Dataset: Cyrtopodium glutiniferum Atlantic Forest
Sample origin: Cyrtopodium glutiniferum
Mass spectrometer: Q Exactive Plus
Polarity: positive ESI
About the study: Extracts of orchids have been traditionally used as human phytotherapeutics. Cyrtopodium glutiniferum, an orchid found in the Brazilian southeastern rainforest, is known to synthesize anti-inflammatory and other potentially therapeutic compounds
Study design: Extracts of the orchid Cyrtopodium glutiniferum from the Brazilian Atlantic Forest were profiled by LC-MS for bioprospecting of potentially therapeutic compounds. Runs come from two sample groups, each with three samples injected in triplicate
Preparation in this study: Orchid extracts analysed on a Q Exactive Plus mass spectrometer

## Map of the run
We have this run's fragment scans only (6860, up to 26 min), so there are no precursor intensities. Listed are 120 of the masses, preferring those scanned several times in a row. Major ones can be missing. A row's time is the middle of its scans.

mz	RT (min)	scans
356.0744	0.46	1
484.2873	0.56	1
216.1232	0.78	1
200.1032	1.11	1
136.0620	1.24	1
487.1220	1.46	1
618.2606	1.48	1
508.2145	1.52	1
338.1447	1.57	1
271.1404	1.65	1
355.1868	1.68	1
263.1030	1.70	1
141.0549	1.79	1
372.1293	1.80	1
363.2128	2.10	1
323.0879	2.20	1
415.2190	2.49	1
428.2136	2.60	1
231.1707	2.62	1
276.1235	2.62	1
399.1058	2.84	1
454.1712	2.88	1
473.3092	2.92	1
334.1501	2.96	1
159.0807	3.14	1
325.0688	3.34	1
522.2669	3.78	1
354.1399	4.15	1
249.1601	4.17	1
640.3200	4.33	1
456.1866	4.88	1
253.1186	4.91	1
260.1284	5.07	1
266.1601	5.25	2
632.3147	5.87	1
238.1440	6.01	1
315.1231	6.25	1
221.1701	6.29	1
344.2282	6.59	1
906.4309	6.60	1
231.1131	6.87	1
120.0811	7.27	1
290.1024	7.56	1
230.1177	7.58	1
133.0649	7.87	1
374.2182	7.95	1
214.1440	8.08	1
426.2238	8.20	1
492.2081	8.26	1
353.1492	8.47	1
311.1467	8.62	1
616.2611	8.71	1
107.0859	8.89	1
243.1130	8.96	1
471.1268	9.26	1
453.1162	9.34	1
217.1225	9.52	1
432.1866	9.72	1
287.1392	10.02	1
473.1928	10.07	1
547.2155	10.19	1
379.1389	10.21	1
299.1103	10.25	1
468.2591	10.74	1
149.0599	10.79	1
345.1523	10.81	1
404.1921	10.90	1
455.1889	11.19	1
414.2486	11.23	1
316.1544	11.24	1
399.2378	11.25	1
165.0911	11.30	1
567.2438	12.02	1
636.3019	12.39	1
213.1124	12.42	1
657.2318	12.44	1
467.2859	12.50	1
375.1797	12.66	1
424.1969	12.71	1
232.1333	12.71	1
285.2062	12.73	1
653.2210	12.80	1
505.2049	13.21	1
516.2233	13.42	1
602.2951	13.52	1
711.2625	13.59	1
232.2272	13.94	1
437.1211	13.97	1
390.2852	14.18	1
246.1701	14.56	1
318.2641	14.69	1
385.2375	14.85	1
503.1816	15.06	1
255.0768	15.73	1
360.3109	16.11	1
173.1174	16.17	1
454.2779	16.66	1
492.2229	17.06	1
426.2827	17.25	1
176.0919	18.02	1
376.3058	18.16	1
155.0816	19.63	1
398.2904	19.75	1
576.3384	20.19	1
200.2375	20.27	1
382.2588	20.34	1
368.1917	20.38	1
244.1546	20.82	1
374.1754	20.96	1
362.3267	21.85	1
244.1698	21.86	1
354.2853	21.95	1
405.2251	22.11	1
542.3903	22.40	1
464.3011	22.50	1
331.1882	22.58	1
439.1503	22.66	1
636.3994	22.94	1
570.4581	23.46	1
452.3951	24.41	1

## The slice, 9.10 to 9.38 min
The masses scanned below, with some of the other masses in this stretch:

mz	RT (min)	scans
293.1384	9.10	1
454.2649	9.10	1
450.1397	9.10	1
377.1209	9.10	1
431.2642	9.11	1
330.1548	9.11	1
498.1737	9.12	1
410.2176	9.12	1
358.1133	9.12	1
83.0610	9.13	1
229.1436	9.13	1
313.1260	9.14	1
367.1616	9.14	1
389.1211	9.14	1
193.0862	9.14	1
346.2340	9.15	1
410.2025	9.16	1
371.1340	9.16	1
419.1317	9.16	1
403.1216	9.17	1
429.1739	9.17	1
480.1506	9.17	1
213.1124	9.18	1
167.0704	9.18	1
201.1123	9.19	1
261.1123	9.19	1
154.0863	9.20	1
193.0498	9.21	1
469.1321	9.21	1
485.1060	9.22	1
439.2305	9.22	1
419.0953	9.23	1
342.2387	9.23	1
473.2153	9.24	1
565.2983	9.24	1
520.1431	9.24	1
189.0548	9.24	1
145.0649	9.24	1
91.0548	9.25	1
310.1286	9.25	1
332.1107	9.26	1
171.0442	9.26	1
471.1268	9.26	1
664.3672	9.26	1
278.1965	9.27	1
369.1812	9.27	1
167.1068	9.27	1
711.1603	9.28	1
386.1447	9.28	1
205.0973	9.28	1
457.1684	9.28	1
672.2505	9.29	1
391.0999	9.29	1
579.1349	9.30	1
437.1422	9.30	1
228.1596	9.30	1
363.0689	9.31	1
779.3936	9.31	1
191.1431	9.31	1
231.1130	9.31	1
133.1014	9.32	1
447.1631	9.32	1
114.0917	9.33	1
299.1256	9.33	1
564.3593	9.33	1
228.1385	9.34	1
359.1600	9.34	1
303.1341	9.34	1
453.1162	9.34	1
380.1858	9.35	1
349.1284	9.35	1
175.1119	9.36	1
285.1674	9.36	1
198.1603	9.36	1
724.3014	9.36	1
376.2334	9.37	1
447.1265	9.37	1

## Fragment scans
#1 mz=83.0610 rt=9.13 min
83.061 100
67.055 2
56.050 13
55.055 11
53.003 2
Ion formula probably C4H7N2+.

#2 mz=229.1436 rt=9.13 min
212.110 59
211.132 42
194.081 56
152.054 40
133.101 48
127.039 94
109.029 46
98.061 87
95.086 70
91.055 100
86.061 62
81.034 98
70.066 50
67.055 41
Low-mass fragments fit 127.039 C6H7O3+, 95.086 C7H11+, 81.034 C5H5O+, 67.055 C5H7+. No formula scored well. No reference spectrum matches.

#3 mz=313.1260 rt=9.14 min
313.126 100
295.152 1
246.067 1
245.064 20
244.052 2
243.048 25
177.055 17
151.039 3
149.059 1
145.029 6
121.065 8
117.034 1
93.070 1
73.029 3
C13H22NaO7+; most likely C13H22O7 as [M+Na]+. No structure assigned. Another ion of the same compound would help confirm this.
Annotated peaks:
- 73.029 = C3H5O2+
- 117.034 = C8H5O+
- 121.065 = C8H9O+
- 145.029 = C9H5O2+
- 151.039 = C8H7O3+
- 177.055 = C10H9O3+
- 243.048 = C8H12NaO7+
- 245.064 = C8H14NaO7+
- 313.126 = C13H22NaO7+ (precursor)

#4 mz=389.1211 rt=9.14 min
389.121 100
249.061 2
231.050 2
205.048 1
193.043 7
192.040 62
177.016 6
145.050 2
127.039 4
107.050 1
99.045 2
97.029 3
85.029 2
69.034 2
C18H22NaO8+; most likely C18H22O8 as [M+Na]+. No structure assigned.
Annotated peaks:
- 97.029 = C5H5O2+
- 127.039 = C6H7O3+
- 177.016 = C7H6NaO4+
- 192.040 = C8H9NaO4+•
- 389.121 = C18H22NaO8+ (precursor)
Candidates for C18H22O8 [M+Na]+, with the chance of each:
- 0.12 COc1cc(C(O)C(CO)Oc2c(OC)cc(O)cc2OC)ccc1O
- 0.03 COc1cc(C(O)COc2c(OC)cc(O)cc2OC)cc(OC)c1O (in silico)
- 0.85 not listed

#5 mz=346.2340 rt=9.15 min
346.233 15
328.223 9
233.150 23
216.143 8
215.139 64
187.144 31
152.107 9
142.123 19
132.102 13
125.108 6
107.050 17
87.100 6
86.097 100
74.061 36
C16H32N3O5+; most likely C16H31N3O5 as [M+H]+. No structure assigned.
Annotated peaks:
- 74.061 = C3H8NO+
- 86.097 = C5H12N+
- 107.050 = C7H7O+
- 125.108 = C7H13N2+
- 132.102 = C6H14NO2+
- 142.123 = C8H16NO+
- 152.107 = C9H14NO+
- 187.144 = C9H19N2O2+
- 215.139 = C10H19N2O3+
- 233.150 = C10H21N2O4+
- 346.233 = C16H32N3O5+ (precursor)

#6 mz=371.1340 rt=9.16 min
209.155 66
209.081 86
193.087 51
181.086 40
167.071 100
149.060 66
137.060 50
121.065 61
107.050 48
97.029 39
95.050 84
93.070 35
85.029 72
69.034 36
Level 4: C17H22O9 | [M+H]+.
Annotated peaks:
- 69.034 = C4H5O+
- 85.029 = C4H5O2+
- 93.070 = C7H9+
- 95.050 = C6H7O+
- 97.029 = C5H5O2+
- 107.050 = C7H7O+
- 121.065 = C8H9O+
- 137.060 = C8H9O2+
- 149.060 = C9H9O2+
- 167.071 = C9H11O3+
- 181.086 = C10H13O3+
- 193.087 = C11H13O3+
- 209.081 = C11H13O4+
- 209.155 = C13H21O2+

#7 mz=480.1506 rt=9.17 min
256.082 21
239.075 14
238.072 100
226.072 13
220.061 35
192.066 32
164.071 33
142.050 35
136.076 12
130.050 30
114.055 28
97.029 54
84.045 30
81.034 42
Ion formula C22H26NO11+; adduct and structure open.
Annotated peaks:
- 81.034 = C5H5O+
- 84.045 = C4H6NO+
- 97.029 = C5H5O2+
- 114.055 = C5H8NO2+
- 130.050 = C5H8NO3+
- 136.076 = C8H10NO+
- 142.050 = C6H8NO3+
- 164.071 = C9H10NO2+
- 192.066 = C10H10NO3+
- 220.061 = C11H10NO4+
- 226.072 = C10H12NO5+
- 238.072 = C11H12NO5+
- 256.082 = C11H14NO6+

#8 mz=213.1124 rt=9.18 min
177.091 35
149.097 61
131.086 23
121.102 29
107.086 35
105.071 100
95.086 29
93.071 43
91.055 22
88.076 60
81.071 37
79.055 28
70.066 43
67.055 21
Precursor loses 2 H2O to 177.091, CH2O2 + H2O to 149.097, C5H8O4 to 81.071, C6H10O4 to 67.055. Low-mass fragments fit 149.097 C10H13O+, 121.102 C9H13+, 107.086 C8H11+, 105.071 C8H9+, 95.086 C7H11+, 93.071 C7H9+, 91.055 C7H7+, 88.076 C4H10NO+, 81.071 C6H9+, 79.055 C6H7+, 70.066 C4H8N+, 67.055 C5H7+. Commonly read as 91.055 (benzyl or tropylium), 70.066 (proline immonium), though other structures fit. No formula scored well. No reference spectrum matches.

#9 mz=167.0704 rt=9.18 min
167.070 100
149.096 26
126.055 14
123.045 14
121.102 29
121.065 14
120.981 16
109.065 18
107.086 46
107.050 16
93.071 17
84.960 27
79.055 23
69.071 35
Ion formula C9H11O3+; adduct and structure open.
Annotated peaks:
- 69.071 = C5H9+
- 79.055 = C6H7+
- 93.071 = C7H9+
- 107.050 = C7H7O+
- 109.065 = C7H9O+
- 121.065 = C8H9O+
- 123.045 = C7H7O2+
- 167.070 = C9H11O3+ (precursor)

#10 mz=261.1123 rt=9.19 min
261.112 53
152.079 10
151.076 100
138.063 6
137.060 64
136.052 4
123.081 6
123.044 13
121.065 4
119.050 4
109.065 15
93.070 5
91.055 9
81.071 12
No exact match. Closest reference: a known compound, COc1cc(O)cc(CCc2ccc(O)c(OC)c2)c1 ([M+H]+ 275.1278), shifted by -14.0157 (-CH2). So [M+H]+ of C15H16O4. Reads as one CH2 fewer (demethylated form or lower homolog). The formula is firmer than the structure.
Annotated peaks:
- 81.071 = C6H9+
- 91.055 = C7H7+
- 93.070 = C7H9+
- 109.065 = C7H9O+
- 119.050 = C8H7O+
- 121.065 = C8H9O+
- 123.044 = C7H7O2+
- 123.081 = C8H11O+
- 137.060 = C8H9O2+
- 151.076 = C9H11O2+
- 261.112 = C15H17O4+ (precursor)

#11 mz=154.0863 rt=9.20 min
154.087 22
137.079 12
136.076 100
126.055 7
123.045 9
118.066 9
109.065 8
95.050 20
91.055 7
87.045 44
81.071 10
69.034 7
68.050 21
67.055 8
C8H12NO2+; most likely C8H11NO2 as [M+H]+. No structure assigned.
Annotated peaks:
- 67.055 = C5H7+
- 68.050 = C4H6N+
- 69.034 = C4H5O+
- 81.071 = C6H9+
- 87.045 = C4H7O2+
- 91.055 = C7H7+
- 95.050 = C6H7O+
- 109.065 = C7H9O+
- 118.066 = C8H8N+
- 123.045 = C7H7O2+
- 126.055 = C6H8NO2+
- 136.076 = C8H10NO+
- 154.087 = C8H12NO2+ (precursor)

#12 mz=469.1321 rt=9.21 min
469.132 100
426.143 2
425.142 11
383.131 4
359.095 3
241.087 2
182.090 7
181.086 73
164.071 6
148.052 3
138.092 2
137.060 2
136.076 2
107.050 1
C19H26NaO12+; most likely C19H26O12 as [M+Na]+. No structure assigned.
Annotated peaks:
- 181.086 = C10H13O3+
- 425.142 = C18H26NaO10+
- 469.132 = C19H26NaO12+ (precursor)
Candidates for C19H26O12 [M+Na]+, with the chance of each:
- 0.19 COc1cc(COC2OC(COC(=O)CC(=O)O)C(O)C(O)C2O)cc(OC)c1OC (in silico)
- 0.81 not listed

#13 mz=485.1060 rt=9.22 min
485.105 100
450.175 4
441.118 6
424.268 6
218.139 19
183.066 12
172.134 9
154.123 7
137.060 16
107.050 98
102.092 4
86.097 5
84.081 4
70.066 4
Appears at about the same time as scan 12, and together they fit one molecule, C19H26O12, as [M+Na]+ there and [M+K]+ here. Going by this scan only: Ion formula C22H22NaO11+; adduct and structure open. Another ion of the same compound would help confirm this.
Annotated peaks:
- 107.050 = C7H7O+
- 137.060 = C8H9O2+
- 183.066 = C9H11O4+
- 441.118 = C21H22NaO9+
- 485.105 = C22H22NaO11+ (precursor)

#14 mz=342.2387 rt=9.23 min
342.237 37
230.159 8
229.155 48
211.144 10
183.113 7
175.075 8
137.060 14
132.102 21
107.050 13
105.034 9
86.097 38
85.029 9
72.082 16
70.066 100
C17H32N3O4+; most likely C17H31N3O4 as [M+H]+. No structure assigned.
Annotated peaks:
- 70.066 = C4H8N+
- 72.082 = C4H10N+
- 85.029 = C4H5O2+
- 86.097 = C5H12N+
- 105.034 = C7H5O+
- 107.050 = C7H7O+
- 132.102 = C6H14NO2+
- 137.060 = C8H9O2+
- 183.113 = C9H15N2O2+
- 211.144 = C11H19N2O2+
- 229.155 = C11H21N2O3+
- 342.237 = C17H32N3O4+ (precursor)
Candidates for C17H31N3O4 [M+H]+, with the chance of each:
- 0.19 diprotin A, CCC(C)C(N)C(=O)N1CCCC1C(=O)NC(C(=O)O)C(C)CC
- 0.06 Leu-Pro-Ile, CCC(C)C(NC(=O)C1CCCN1C(=O)C(N)CC(C)C)C(=O)O
- 0.04 Ile-Pro-Leu, CCC(C)C(N)C(=O)N1CCCC1C(=O)NC(CC(C)C)C(=O)O
- 0.71 not listed

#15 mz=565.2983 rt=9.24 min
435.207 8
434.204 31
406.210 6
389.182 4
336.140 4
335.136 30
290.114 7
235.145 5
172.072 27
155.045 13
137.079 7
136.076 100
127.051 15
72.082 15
C26H41N6O8+; most likely C26H40N6O8 as [M+H]+. No structure assigned.
Annotated peaks:
- 72.082 = C4H10N+
- 127.051 = C5H7N2O2+
- 136.076 = C8H10NO+
- 155.045 = C6H7N2O3+
- 172.072 = C6H10N3O3+
- 235.145 = C13H19N2O2+
- 290.114 = C14H16N3O4+
- 335.136 = C15H19N4O5+
- 406.210 = C19H28N5O5+
- 434.204 = C20H28N5O6+

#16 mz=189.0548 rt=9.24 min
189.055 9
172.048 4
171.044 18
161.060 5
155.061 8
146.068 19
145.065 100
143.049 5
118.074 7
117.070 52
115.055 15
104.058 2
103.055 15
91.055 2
Ion formula C11H9O3+; adduct and structure open.
Annotated peaks:
- 103.055 = C8H7+
- 115.055 = C9H7+
- 117.070 = C9H9+
- 143.049 = C10H7O+
- 145.065 = C10H9O+
- 161.060 = C10H9O2+
- 171.044 = C11H7O2+
- 189.055 = C11H9O3+ (precursor)

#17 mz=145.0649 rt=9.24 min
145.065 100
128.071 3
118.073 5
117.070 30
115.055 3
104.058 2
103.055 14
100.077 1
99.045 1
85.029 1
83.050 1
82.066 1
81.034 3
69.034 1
Ion formula C10H9O+; adduct and structure open.
Annotated peaks:
- 81.034 = C5H5O+
- 103.055 = C8H7+
- 115.055 = C9H7+
- 117.070 = C9H9+
- 145.065 = C10H9O+ (precursor)

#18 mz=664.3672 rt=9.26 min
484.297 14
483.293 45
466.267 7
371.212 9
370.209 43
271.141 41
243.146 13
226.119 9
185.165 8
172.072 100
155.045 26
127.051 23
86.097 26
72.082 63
C31H50N7O9+; most likely C31H49N7O9 as [M+H]+. No structure assigned. Class: Carboxylic acids and derivatives.
Annotated peaks:
- 72.082 = C4H10N+
- 86.097 = C5H12N+
- 127.051 = C5H7N2O2+
- 155.045 = C6H7N2O3+
- 172.072 = C6H10N3O3+
- 185.165 = C10H21N2O+
- 226.119 = C10H16N3O3+
- 243.146 = C10H19N4O3+
- 466.267 = C22H36N5O6+
- 483.293 = C22H39N6O6+

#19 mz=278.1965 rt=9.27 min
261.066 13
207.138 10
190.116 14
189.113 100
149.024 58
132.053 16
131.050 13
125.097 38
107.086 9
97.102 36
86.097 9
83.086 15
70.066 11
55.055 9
C13H28NO5+; most likely C13H24O5 as [M+NH4]+. No structure assigned.
Annotated peaks:
- 55.055 = C4H7+
- 83.086 = C6H11+
- 97.102 = C7H13+
- 107.086 = C8H11+
- 125.097 = C8H13O+
- 131.050 = C9H7O+
- 189.113 = C9H17O4+
Candidates for C13H24O5 [M+NH4]+, with the chance of each:
- 0.17 9-(4-hydroxybutoxy)-9-oxononanoic acid, O=C(O)CCCCCCCC(=O)OCCCCO
- 0.12 9-(2-hydroxybutoxy)-9-oxononanoic acid, CCC(O)COC(=O)CCCCCCCC(=O)O
- 0.71 not listed

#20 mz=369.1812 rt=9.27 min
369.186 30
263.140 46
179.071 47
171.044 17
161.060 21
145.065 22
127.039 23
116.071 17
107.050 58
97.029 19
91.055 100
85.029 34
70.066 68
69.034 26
C21H25N2O4+; most likely C21H24N2O4 as [M+H]+. No structure assigned. Class: Carboxylic acids and derivatives.
Annotated peaks:
- 69.034 = C4H5O+
- 70.066 = C4H8N+
- 85.029 = C4H5O2+
- 91.055 = C7H7+
- 97.029 = C5H5O2+
- 107.050 = C7H7O+
- 116.071 = C5H10NO2+
- 127.039 = C6H7O3+
- 145.065 = C10H9O+
- 161.060 = C10H9O2+
- 171.044 = C11H7O2+
- 179.071 = C10H11O3+
- 263.140 = C14H19N2O3+
- 369.186 = C21H25N2O4+ (precursor)

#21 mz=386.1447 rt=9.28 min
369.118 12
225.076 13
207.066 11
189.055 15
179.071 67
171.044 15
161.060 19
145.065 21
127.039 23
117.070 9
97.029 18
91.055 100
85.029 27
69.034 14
C17H24NO9+; most likely C17H20O9 as [M+NH4]+. No structure assigned.
Annotated peaks:
- 69.034 = C4H5O+
- 85.029 = C4H5O2+
- 91.055 = C7H7+
- 97.029 = C5H5O2+
- 117.070 = C9H9+
- 127.039 = C6H7O3+
- 145.065 = C10H9O+
- 161.060 = C10H9O2+
- 171.044 = C11H7O2+
- 179.071 = C10H11O3+
- 189.055 = C11H9O3+
- 207.066 = C11H11O4+
- 225.076 = C11H13O5+
- 369.118 = C17H21O9+

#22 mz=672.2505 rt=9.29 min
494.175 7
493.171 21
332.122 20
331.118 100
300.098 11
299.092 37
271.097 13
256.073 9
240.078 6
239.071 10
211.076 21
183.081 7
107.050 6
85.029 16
C30H42NO16+; most likely C30H38O16 as [M+NH4]+. No structure assigned. Class: Organooxygen compounds.
Annotated peaks:
- 85.029 = C4H5O2+
- 107.050 = C7H7O+
- 183.081 = C13H11O+
- 211.076 = C14H11O2+
- 239.071 = C15H11O3+
- 271.097 = C16H15O4+
- 299.092 = C17H15O5+
- 331.118 = C18H19O6+
- 493.171 = C24H29O11+

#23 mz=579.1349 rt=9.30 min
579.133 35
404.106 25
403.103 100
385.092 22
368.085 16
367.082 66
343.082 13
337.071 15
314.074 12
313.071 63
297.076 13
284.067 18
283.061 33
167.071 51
C26H27O15+; most likely C26H26O15 as [M+H]+. No structure assigned. Class: Flavonoids.
Annotated peaks:
- 167.071 = C9H11O3+
- 283.061 = C16H11O5+
- 297.076 = C17H13O5+
- 313.071 = C17H13O6+
- 337.071 = C19H13O6+
- 343.082 = C18H15O7+
- 367.082 = C20H15O7+
- 385.092 = C20H17O8+
- 403.103 = C20H19O9+
- 579.133 = C26H27O15+ (precursor)

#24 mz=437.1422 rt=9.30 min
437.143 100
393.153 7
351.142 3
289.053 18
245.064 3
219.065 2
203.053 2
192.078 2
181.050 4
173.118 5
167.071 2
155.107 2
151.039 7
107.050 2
C19H26NaO10+; most likely C19H26O10 as [M+Na]+. No structure assigned.
Annotated peaks:
- 107.050 = C7H7O+
- 151.039 = C8H7O3+
- 155.107 = C9H15O2+
- 167.071 = C9H11O3+
- 173.118 = C9H17O3+
- 181.050 = C9H9O4+
- 203.053 = C6H12NaO6+
- 219.065 = C12H11O4+
- 245.064 = C8H14NaO7+
- 289.053 = C9H14NaO9+
- 351.142 = C16H24NaO7+
- 393.153 = C18H26NaO8+
- 437.143 = C19H26NaO10+ (precursor)
Candidates for C19H26O10 [M+Na]+, with the chance of each:
- 0.10 CC(CCc1ccc(O)cc1)OC1OC(COC(=O)CC(=O)O)C(O)C(O)C1O (in silico)
- 0.04 CC(C)c1ccc(CO)c(OC2OC(COC(=O)CC(=O)O)C(O)C(O)C2O)c1
- 0.86 not listed

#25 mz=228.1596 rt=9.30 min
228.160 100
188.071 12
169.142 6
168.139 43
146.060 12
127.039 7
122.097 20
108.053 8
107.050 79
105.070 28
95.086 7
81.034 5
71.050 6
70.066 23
Ion formula C12H22NO3+; adduct and structure open.
Annotated peaks:
- 70.066 = C4H8N+
- 71.050 = C4H7O+
- 81.034 = C5H5O+
- 95.086 = C7H11+
- 105.070 = C8H9+
- 107.050 = C7H7O+
- 122.097 = C8H12N+
- 127.039 = C6H7O3+
- 168.139 = C10H18NO+
- 228.160 = C12H22NO3+ (precursor)

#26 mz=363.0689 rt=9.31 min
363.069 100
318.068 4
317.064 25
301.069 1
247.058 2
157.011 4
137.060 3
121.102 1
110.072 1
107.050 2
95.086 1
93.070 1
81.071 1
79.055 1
C15H16NaO9+; most likely C15H16O9 as [M+Na]+. No structure assigned.
Annotated peaks:
- 81.071 = C6H9+
- 93.070 = C7H9+
- 107.050 = C7H7O+
- 137.060 = C8H9O2+
- 157.011 = C4H6NaO5+
- 247.058 = C11H12NaO5+
- 301.069 = C14H14NaO6+
- 317.064 = C14H14NaO7+
- 363.069 = C15H16NaO9+ (precursor)

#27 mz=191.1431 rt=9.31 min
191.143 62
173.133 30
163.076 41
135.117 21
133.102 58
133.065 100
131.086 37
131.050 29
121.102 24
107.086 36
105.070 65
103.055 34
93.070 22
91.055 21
Ion formula C13H19O+; adduct and structure open.
Annotated peaks:
- 91.055 = C7H7+
- 93.070 = C7H9+
- 103.055 = C8H7+
- 105.070 = C8H9+
- 107.086 = C8H11+
- 121.102 = C9H13+
- 131.086 = C10H11+
- 133.065 = C9H9O+
- 133.102 = C10H13+
- 135.117 = C10H15+
- 173.133 = C13H17+
- 191.143 = C13H19O+ (precursor)

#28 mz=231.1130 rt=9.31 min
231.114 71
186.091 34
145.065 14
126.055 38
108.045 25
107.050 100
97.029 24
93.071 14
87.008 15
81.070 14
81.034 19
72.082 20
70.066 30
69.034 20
Ion formula C13H15N2O2+; adduct and structure open.
Annotated peaks:
- 69.034 = C4H5O+
- 70.066 = C4H8N+
- 72.082 = C4H10N+
- 81.034 = C5H5O+
- 81.070 = C6H9+
- 93.071 = C7H9+
- 97.029 = C5H5O2+
- 107.050 = C7H7O+
- 108.045 = C6H6NO+
- 126.055 = C6H8NO2+
- 145.065 = C10H9O+
- 231.114 = C13H15N2O2+ (precursor)

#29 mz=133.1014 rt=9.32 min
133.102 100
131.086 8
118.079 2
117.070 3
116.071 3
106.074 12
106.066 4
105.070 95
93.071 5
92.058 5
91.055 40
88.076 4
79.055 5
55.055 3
Ion formula C10H13+; adduct and structure open. Class: Benzene and substituted derivatives.
Annotated peaks:
- 79.055 = C6H7+
- 91.055 = C7H7+
- 93.071 = C7H9+
- 105.070 = C8H9+
- 133.102 = C10H13+ (precursor)

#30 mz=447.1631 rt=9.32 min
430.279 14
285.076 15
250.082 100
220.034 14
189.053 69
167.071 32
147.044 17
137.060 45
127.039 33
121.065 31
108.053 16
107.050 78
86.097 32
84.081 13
Low-mass fragments fit 127.039 C6H7O3+, 121.065 C8H9O+, 107.050 C7H7O+, 86.097 C5H12N+, 84.081 C5H10N+. Commonly read as 86.097 (leucine or isoleucine immonium), though other structures fit. No formula scored well. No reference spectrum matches.

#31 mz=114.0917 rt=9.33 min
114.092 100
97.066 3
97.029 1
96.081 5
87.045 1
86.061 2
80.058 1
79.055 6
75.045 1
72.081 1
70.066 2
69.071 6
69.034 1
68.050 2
Ion formula C6H12NO+; adduct and structure open.
Annotated peaks:
- 68.050 = C4H6N+
- 69.034 = C4H5O+
- 69.071 = C5H9+
- 70.066 = C4H8N+
- 72.081 = C4H10N+
- 79.055 = C6H7+
- 86.061 = C4H8NO+
- 96.081 = C6H10N+
- 97.066 = C6H9O+
- 114.092 = C6H12NO+ (precursor)

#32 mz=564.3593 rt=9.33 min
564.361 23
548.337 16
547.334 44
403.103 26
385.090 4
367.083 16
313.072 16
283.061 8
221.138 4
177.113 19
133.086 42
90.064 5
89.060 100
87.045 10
Tentative: dodecaethylene glycol (C24H50O13, [M+NH4]+), C(COCCO)OCCOCCOCCOCCOCCOCCOCCOCCOCCOCCO, or a close isomer. (Organic oxygen compounds / Organooxygen compounds).
Annotated peaks:
- 87.045 = C4H7O2+
- 89.060 = C4H9O2+
- 133.086 = C6H13O3+
- 177.113 = C8H17O4+
- 221.138 = C10H21O5+
- 547.334 = C24H51O13+
- 564.361 = C24H54NO13+ (precursor)

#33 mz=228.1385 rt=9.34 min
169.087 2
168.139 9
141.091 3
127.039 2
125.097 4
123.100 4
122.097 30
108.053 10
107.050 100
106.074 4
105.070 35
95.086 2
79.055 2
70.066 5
C15H18NO+; most likely C15H17NO as [M+H]+. No structure assigned. Class: Phenols.
Annotated peaks:
- 70.066 = C4H8N+
- 105.070 = C8H9+
- 107.050 = C7H7O+
- 122.097 = C8H12N+
- 125.097 = C8H13O+
Candidates for C15H17NO [M+H]+, with the chance of each:
- 0.34 4-[(2-phenylethylamino)methyl]phenol, Oc1ccc(CNCCc2ccccc2)cc1
- 0.06 2-[(2-phenylethylamino)methyl]phenol, Oc1ccccc1CNCCc1ccccc1
- 0.60 not listed

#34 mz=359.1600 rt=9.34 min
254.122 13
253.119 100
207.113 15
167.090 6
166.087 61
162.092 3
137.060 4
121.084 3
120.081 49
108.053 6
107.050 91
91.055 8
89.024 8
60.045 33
C19H23N2O5+; most likely C19H22N2O5 as [M+H]+. No structure assigned. Class: Carboxylic acids and derivatives.
Annotated peaks:
- 60.045 = C2H6NO+
- 89.024 = C3H5O3+
- 91.055 = C7H7+
- 107.050 = C7H7O+
- 120.081 = C8H10N+
- 166.087 = C9H12NO2+
- 207.113 = C11H15N2O2+
- 253.119 = C12H17N2O4+

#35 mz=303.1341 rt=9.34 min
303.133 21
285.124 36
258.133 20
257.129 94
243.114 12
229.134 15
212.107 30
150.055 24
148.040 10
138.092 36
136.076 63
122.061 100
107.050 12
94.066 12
C16H19N2O4+; most likely C16H18N2O4 as [M+H]+. No structure assigned.
Annotated peaks:
- 94.066 = C6H8N+
- 107.050 = C7H7O+
- 122.061 = C7H8NO+
- 136.076 = C8H10NO+
- 138.092 = C8H12NO+
- 148.040 = C8H6NO2+
- 150.055 = C8H8NO2+
- 212.107 = C14H14NO+
- 229.134 = C14H17N2O+
- 243.114 = C14H15N2O2+
- 257.129 = C15H17N2O2+
- 285.124 = C16H17N2O3+
- 303.133 = C16H19N2O4+ (precursor)

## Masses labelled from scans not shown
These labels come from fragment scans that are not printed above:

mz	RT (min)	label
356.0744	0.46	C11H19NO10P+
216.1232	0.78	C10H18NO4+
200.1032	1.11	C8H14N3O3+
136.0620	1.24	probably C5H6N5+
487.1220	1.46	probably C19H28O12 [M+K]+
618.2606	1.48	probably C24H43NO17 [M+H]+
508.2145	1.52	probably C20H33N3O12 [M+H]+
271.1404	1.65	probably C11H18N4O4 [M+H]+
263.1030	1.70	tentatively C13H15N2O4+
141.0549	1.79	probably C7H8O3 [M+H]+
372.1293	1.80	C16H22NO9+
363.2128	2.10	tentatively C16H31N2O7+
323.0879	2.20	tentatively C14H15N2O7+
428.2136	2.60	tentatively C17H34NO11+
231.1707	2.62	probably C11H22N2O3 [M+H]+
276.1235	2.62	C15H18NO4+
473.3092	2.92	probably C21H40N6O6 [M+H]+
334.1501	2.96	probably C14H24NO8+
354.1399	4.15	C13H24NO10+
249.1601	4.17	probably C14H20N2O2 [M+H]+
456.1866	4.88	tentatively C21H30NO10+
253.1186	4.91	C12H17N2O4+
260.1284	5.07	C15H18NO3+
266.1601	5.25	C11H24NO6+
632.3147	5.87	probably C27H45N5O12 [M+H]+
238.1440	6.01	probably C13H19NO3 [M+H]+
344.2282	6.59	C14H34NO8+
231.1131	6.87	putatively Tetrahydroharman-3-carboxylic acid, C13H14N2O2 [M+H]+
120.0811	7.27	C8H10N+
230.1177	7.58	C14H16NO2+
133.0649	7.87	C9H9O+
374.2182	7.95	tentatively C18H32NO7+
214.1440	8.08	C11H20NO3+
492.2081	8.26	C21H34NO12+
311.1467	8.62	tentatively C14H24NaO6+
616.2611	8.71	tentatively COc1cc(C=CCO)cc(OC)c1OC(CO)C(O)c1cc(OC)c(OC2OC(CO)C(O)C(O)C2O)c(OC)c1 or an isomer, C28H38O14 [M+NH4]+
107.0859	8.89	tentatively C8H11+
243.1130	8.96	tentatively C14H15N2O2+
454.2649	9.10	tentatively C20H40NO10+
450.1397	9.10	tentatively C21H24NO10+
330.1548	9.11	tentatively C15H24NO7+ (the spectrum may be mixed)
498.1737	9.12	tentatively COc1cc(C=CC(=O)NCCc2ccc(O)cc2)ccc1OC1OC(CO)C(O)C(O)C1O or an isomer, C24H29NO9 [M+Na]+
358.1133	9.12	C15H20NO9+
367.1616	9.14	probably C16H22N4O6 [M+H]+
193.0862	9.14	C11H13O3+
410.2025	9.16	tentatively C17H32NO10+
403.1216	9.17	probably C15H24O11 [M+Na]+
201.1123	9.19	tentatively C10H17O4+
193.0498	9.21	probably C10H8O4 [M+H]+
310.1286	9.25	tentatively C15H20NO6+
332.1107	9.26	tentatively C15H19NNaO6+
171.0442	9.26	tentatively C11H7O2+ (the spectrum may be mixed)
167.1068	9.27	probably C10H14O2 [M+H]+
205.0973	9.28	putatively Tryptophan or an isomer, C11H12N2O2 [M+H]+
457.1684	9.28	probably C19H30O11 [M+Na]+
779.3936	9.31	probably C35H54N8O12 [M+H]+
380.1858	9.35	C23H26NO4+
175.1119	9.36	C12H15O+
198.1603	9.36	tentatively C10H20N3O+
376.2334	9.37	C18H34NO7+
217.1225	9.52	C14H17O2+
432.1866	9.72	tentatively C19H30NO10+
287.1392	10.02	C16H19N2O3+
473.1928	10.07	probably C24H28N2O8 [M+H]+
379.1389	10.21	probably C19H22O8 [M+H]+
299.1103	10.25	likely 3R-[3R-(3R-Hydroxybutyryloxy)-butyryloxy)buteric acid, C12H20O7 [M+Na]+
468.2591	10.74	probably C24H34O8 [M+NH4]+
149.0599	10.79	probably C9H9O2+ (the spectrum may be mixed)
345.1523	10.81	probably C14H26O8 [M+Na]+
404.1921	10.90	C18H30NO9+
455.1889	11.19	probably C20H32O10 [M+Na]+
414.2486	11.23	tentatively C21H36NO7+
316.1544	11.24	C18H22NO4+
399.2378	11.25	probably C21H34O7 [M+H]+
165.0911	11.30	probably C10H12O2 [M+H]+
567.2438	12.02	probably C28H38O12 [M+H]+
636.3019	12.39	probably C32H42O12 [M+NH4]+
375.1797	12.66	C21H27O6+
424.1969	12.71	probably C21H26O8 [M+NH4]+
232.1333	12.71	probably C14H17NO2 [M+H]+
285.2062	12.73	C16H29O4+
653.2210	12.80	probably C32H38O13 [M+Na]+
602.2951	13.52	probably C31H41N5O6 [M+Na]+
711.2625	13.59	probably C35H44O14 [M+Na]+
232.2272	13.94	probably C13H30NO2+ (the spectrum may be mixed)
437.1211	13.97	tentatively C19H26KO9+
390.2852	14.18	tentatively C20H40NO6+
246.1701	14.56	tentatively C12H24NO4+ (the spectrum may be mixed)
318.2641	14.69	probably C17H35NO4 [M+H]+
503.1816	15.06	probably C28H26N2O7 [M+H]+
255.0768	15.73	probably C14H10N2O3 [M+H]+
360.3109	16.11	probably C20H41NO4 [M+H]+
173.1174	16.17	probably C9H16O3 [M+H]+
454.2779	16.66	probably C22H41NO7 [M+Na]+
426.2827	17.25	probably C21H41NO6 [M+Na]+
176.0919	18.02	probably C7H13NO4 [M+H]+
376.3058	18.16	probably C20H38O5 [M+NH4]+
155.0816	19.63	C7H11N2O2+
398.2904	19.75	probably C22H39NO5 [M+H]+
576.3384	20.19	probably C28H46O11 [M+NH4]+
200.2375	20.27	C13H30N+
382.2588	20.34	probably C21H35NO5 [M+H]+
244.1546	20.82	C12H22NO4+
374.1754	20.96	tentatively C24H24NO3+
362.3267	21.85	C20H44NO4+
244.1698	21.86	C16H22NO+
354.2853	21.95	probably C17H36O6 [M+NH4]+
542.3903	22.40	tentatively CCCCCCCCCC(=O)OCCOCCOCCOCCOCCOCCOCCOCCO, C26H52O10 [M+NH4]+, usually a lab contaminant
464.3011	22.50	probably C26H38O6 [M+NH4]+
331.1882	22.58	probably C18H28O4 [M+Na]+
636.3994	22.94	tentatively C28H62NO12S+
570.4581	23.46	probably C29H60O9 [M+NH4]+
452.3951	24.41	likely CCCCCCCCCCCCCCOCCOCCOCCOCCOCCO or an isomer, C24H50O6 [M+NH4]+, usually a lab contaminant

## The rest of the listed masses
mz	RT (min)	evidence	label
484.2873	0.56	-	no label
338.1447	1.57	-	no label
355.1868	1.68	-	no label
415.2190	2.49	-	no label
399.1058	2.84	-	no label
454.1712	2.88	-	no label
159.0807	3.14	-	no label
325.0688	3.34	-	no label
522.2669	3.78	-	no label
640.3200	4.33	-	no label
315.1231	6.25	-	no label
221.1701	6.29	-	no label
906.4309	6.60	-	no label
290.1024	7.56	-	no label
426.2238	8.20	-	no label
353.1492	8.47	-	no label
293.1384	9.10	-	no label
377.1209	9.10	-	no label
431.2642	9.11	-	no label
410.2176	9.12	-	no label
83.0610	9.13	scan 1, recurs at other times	tentatively C4H7N2+ (perhaps background, or a peak's tail)
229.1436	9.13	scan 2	no label
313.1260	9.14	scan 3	probably C13H22O7 [M+Na]+
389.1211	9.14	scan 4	probably C18H22O8 [M+Na]+
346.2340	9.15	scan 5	probably C16H31N3O5 [M+H]+
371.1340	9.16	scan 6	probably C17H22O9 [M+H]+
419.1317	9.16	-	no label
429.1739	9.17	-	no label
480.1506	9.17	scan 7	C22H26NO11+
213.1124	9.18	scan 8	no label
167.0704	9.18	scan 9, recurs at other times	C9H11O3+ (perhaps background, or a peak's tail)
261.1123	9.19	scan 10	probably C15H16O4 [M+H]+
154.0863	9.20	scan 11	probably C8H11NO2 [M+H]+
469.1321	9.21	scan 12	probably C19H26O12 [M+Na]+
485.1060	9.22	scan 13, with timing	probably C22H22NaO11+, though it may just be [M+K]+ of the molecule that gives 469.1321 (C19H26O12)
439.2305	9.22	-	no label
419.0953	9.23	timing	probably [M+K]+ of the molecule that gives 403.1216 (C15H24O11)
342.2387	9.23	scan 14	probably C17H31N3O4 [M+H]+
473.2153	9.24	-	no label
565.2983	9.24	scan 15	probably C26H40N6O8 [M+H]+
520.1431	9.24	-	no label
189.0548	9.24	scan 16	C11H9O3+
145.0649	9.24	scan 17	C10H9O+
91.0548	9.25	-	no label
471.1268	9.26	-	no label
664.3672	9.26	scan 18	probably C31H49N7O9 [M+H]+
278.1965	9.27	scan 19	probably C13H24O5 [M+NH4]+
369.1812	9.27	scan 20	probably C21H24N2O4 [M+H]+
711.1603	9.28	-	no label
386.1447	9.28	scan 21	probably C17H20O9 [M+NH4]+
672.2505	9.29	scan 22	probably C30H38O16 [M+NH4]+
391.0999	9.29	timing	probably [M+Na]+ of the molecule that gives 386.1447 (C17H20O9)
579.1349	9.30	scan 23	probably C26H26O15 [M+H]+
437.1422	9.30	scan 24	probably C19H26O10 [M+Na]+
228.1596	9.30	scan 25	C12H22NO3+
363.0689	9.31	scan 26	probably C15H16O9 [M+Na]+
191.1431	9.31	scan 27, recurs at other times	C13H19O+ (perhaps background, or a peak's tail)
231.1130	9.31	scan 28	C13H15N2O2+
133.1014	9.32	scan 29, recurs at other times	C10H13+ (perhaps background, or a peak's tail)
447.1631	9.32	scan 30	no label
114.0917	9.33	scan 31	C6H12NO+
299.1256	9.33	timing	probably [M+K]+ of the molecule that gives 278.1965 (C13H24O5)
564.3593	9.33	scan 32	tentatively dodecaethylene glycol or an isomer, C24H50O13 [M+NH4]+, usually a lab contaminant
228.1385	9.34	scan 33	probably C15H17NO [M+H]+
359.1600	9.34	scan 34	probably C19H22N2O5 [M+H]+
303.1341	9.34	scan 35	probably C16H18N2O4 [M+H]+
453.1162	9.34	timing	probably [M+K]+ of the molecule that gives 437.1422 (C19H26O10)
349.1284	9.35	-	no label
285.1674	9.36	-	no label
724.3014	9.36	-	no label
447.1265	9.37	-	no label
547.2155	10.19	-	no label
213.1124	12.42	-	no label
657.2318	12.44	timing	probably [M+K]+ of the molecule that gives 636.3019 (C32H42O12)
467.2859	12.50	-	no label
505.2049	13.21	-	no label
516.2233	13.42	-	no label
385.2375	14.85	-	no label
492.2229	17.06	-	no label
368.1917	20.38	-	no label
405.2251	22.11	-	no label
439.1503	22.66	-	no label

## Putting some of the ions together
- At 9.17 min, 2 masses probably come from one molecule, C15H24O11: 403.1216 [M+Na]+ and 419.0953 [M+K]+.
- At 9.27 min, 2 masses probably come from one molecule, C13H24O5: 278.1965 [M+NH4]+ and 299.1256 [M+K]+.
- At 9.28 min, 2 masses probably come from one molecule, C17H20O9: 386.1447 [M+NH4]+ and 391.0999 [M+Na]+.
- At 9.30 min, 2 masses probably come from one molecule, C19H26O10: 437.1422 [M+Na]+ and 453.1162 [M+K]+.
- At 12.39 min, 2 masses probably come from one molecule, C32H42O12: 636.3019 [M+NH4]+ and 657.2318 [M+K]+.